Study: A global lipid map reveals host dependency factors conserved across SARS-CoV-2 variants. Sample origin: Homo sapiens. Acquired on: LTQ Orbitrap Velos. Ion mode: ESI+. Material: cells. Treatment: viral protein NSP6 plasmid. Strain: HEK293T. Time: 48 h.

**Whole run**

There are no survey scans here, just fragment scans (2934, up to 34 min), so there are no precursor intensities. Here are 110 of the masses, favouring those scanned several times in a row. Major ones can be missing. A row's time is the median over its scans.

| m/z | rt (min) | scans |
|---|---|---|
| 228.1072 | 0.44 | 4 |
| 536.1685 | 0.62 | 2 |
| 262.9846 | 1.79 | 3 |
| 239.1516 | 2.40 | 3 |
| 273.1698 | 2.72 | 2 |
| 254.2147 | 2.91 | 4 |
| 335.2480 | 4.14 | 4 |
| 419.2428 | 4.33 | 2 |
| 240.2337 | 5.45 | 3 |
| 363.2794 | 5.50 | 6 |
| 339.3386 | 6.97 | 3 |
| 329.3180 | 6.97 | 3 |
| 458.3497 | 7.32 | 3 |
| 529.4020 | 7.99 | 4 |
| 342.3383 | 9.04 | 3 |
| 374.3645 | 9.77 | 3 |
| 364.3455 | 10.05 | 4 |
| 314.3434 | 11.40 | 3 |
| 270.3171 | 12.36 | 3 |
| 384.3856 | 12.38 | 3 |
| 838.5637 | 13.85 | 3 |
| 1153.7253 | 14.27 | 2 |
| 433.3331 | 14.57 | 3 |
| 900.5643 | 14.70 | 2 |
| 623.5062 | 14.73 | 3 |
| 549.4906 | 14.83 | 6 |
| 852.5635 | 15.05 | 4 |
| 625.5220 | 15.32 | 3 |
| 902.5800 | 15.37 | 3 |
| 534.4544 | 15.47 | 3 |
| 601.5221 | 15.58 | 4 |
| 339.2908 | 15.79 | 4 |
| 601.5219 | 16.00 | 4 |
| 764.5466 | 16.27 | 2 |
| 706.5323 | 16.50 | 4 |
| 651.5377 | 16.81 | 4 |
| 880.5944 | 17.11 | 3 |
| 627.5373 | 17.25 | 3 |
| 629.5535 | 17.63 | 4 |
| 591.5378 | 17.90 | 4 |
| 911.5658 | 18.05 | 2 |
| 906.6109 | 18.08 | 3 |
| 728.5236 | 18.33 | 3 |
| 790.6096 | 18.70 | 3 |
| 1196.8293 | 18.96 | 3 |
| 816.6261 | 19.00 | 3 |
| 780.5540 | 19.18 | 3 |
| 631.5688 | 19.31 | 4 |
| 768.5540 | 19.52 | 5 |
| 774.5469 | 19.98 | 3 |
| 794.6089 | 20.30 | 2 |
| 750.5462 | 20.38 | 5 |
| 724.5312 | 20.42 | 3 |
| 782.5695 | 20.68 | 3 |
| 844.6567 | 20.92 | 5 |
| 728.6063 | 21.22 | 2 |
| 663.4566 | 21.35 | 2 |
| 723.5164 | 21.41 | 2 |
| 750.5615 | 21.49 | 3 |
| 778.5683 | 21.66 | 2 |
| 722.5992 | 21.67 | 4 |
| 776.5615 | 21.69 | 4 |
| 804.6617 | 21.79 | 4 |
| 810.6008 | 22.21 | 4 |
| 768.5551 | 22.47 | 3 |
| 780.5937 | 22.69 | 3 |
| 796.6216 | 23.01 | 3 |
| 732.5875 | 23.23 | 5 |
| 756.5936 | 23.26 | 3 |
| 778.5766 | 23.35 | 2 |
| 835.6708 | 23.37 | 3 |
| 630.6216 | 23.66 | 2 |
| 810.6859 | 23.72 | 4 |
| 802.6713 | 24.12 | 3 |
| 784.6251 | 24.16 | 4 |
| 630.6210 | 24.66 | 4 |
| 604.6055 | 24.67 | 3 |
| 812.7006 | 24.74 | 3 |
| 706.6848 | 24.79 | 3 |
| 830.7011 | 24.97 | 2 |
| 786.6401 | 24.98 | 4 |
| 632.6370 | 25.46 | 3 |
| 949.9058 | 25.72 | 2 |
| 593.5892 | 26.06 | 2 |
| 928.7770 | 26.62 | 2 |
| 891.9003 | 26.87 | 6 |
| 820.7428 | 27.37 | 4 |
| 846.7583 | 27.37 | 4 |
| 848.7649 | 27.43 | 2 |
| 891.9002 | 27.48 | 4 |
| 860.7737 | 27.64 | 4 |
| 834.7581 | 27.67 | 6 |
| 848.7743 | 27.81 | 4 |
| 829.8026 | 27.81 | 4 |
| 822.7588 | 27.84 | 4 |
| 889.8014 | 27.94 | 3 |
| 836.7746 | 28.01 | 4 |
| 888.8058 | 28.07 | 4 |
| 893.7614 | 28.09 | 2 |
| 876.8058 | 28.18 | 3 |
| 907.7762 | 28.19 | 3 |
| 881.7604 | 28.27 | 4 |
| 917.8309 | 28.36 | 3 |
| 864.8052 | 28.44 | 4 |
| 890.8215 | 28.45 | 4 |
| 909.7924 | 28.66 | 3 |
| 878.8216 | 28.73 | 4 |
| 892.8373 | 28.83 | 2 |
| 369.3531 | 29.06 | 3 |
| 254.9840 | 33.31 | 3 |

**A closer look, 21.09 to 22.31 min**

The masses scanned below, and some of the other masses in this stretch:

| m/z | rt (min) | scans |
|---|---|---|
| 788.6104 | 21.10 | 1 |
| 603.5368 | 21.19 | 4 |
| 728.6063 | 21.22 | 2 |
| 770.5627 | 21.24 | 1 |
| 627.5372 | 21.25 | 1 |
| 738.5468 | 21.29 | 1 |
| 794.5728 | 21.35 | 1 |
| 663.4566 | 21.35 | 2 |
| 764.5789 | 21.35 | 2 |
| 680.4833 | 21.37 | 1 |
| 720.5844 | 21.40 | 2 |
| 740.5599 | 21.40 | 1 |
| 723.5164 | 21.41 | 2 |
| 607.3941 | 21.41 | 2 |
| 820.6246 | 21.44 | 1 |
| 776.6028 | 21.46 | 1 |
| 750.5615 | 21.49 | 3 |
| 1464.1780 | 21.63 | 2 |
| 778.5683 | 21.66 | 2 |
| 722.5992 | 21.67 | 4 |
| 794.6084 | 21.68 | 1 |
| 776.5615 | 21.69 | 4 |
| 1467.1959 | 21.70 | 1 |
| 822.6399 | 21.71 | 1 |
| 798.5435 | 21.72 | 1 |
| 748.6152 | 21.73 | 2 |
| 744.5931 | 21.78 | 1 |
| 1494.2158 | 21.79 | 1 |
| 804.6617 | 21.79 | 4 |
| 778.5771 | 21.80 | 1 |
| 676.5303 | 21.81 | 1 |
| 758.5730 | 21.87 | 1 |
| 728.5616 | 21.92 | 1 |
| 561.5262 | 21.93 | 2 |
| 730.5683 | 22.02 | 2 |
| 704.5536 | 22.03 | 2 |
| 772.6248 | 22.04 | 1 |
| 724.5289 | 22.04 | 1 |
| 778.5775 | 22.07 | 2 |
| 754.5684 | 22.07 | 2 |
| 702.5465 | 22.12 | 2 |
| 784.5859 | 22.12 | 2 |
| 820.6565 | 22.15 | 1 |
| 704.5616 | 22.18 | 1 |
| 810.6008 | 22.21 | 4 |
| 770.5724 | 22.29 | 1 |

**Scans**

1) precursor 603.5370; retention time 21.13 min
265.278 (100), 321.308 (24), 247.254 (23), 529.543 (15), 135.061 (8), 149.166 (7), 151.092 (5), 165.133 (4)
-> Composition C39H71O4+; not identified further. This scan alone may not settle the call. Some main peaks are unassigned, so the spectrum may be mixed.

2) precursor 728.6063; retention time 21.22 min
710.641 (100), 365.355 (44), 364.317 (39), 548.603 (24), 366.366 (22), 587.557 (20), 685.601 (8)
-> Composition C42H82NO8+; not identified further. This scan alone may not settle the call. Some main peaks are unassigned, so the spectrum may be mixed.

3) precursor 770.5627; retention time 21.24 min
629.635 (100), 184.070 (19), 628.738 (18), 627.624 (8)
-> Tentative composition C43H79NO8P+. The selected precursor is its M+2 isotope peak.

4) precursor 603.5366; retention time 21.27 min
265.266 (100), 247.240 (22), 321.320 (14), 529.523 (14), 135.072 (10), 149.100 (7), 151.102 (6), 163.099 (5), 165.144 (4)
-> Tentative composition C39H71O4+. Some main peaks are unassigned, so the spectrum may be mixed.

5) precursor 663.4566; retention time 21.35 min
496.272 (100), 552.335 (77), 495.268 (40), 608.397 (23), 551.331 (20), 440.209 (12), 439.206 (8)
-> [M+H]+ of C42H63O4P, probably Tris(2,4-di-tert-butylphenyl)phosphate, CC(C)(C)c1ccc(OP(=O)(Oc2ccc(C(C)(C)C)cc2C(C)(C)C)Oc2ccc(C(C)(C)C)cc2C(C)(C)C)c(C(C)(C)C)c1.

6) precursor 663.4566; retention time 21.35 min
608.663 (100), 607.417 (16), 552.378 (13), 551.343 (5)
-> Composition C42H64O4P+; not identified further. This scan alone may not settle the call. Some main peaks are unassigned, so the spectrum may be mixed.

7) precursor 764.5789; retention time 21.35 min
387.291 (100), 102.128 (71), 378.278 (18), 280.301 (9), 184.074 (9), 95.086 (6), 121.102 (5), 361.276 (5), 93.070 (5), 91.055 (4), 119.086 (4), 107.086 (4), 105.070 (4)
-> Low-mass fragments fit 121.102 C9H13+, 102.128 C6H16N+, 95.086 C7H11+, 93.070 C7H9+. No confident formula. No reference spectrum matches.

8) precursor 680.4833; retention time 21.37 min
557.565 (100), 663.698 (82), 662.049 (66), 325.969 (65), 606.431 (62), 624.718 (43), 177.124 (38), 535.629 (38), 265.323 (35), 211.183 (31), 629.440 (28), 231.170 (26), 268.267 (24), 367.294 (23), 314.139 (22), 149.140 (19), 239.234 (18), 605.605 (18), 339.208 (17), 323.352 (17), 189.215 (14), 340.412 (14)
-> Composition C42H67NO4P+; not identified further. Another ion of the same compound would help confirm this. Some main peaks are unassigned, so the spectrum may be mixed.

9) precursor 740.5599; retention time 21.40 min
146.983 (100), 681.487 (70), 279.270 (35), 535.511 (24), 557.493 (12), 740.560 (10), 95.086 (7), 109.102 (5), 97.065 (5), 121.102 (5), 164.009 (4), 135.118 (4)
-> Precursor loses C3H9N to 681.487. Ion C40H80NNaO7P+, likely [M+Na]+ of C40H80NO7P; structure open. Confidence 0.88. Likely class: Glycerophospholipids.

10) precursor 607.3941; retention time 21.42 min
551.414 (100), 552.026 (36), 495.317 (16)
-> Tentative composition C38H56O4P+. This scan alone may not settle the call.

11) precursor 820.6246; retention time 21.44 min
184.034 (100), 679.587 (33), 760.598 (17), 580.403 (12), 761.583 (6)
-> Tentative composition C48H87NO7P+. This scan alone may not settle the call. Some main peaks are unassigned, so the spectrum may be mixed.

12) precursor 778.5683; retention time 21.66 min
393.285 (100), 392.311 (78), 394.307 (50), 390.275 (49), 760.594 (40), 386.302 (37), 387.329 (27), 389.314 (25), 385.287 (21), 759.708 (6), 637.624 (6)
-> Tentative composition C45H79NO7P+. The selected precursor is its M+2 isotope peak.

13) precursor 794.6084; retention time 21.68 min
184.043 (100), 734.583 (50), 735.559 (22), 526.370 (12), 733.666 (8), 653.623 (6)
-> Tentative composition C46H85NO7P+. This scan alone may not settle the call.

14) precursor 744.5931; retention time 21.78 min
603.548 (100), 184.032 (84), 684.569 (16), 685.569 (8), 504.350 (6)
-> Tentative composition C42H83NO7P+. This scan alone may not settle the call.

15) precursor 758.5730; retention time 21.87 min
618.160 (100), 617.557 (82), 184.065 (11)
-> Lipid: PE 37:2 (C42H80NO8P, [M+H]+). Sum composition; the individual chains are not resolved.

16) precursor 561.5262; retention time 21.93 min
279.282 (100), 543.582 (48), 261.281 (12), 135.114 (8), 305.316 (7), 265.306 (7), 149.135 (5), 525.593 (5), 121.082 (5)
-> Tentative composition C37H69O3+. This scan alone may not settle the call. Some main peaks are unassigned, so the spectrum may be mixed.

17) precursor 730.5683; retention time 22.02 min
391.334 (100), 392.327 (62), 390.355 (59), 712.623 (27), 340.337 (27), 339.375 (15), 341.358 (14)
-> Tentative composition C41H79NO7P+. The selected precursor is its M+2 isotope peak.

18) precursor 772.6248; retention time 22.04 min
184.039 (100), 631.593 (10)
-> Tentative composition C44H87NO7P+. This scan alone may not settle the call. Confidence 0.74.

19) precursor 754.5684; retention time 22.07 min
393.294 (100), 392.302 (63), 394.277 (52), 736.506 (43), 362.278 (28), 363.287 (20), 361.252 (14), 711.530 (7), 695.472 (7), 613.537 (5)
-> Tentative composition C43H79NO7P+. The selected precursor is its M+2 isotope peak. Confidence 0.57.

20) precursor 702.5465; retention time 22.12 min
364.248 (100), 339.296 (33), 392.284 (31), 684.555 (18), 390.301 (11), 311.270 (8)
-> Tentative composition C39H77NO7P+. This scan alone may not settle the call.

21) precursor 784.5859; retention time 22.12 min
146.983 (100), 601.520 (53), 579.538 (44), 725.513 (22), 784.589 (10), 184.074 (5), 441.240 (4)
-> Tentative composition C42H84NNaO8P+. Confidence 0.63.

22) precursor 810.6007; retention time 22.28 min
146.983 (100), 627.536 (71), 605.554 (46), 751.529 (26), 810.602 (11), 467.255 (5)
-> Precursor loses C3H9N to 751.529. Tentative composition C44H86NNaO8P+. This scan alone may not settle the call. Confidence 0.84.

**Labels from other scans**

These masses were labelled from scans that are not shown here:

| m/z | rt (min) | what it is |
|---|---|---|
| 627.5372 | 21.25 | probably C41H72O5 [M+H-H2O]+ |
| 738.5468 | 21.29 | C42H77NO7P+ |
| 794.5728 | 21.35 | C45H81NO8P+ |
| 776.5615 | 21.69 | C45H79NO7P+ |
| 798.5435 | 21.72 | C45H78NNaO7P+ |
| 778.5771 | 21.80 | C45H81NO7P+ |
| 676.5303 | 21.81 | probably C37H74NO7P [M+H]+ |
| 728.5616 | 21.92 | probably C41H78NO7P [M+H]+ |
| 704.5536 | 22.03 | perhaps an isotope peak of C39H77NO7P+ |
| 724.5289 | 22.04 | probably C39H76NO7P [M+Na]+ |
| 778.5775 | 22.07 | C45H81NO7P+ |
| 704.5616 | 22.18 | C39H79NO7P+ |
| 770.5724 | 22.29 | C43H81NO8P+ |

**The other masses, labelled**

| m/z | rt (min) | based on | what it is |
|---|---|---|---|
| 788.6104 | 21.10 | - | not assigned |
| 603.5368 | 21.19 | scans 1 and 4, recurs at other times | probably C39H71O4+ (the spectrum may be mixed) (perhaps background, or a peak's tail) |
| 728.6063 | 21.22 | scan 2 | probably C42H82NO8+ (the spectrum may be mixed) |
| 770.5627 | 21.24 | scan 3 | perhaps an isotope peak of C43H79NO8P+ |
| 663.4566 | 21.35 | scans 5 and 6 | likely Tris(2,4-di-tert-butylphenyl)phosphate, C42H63O4P [M+H]+, usually a lab contaminant |
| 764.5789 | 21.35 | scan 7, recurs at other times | not assigned (perhaps background, or a peak's tail) |
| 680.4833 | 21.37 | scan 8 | probably C42H67NO4P+ (the spectrum may be mixed) |
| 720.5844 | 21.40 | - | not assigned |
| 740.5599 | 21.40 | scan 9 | probably C40H80NO7P [M+Na]+ |
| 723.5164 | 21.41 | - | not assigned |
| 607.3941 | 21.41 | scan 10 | tentatively C38H56O4P+ |
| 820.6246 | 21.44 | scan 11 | tentatively C48H87NO7P+ (the spectrum may be mixed) |
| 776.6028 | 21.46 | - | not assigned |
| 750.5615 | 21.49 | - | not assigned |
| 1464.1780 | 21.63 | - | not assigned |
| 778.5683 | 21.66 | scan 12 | perhaps an isotope peak of C45H79NO7P+ |
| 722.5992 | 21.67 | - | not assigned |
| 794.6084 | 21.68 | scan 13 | tentatively C46H85NO7P+ |
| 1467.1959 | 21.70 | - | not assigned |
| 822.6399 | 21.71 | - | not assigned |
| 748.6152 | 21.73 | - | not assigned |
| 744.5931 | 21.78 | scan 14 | tentatively C42H83NO7P+ |
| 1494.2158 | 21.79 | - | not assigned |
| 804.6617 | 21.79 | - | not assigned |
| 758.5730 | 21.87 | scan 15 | PE 37:2, C42H80NO8P [M+H]+ |
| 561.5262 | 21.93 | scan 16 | tentatively C37H69O3+ (the spectrum may be mixed) |
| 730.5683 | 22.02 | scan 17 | perhaps an isotope peak of C41H79NO7P+ |
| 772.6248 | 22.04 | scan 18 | tentatively C44H87NO7P+ |
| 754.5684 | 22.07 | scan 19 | perhaps an isotope peak of C43H79NO7P+ |
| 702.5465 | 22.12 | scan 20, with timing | probably [M+H]+ of the molecule that gives 724.5289 (C39H76NO7P) |
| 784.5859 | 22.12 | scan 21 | tentatively C42H84NNaO8P+ |
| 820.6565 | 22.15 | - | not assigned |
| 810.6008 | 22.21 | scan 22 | tentatively C44H86NNaO8P+ |

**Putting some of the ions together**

- At 22.04 min, 2 masses probably come from one molecule, C39H76NO7P: 724.5289 [M+Na]+ and 702.5465 [M+H]+.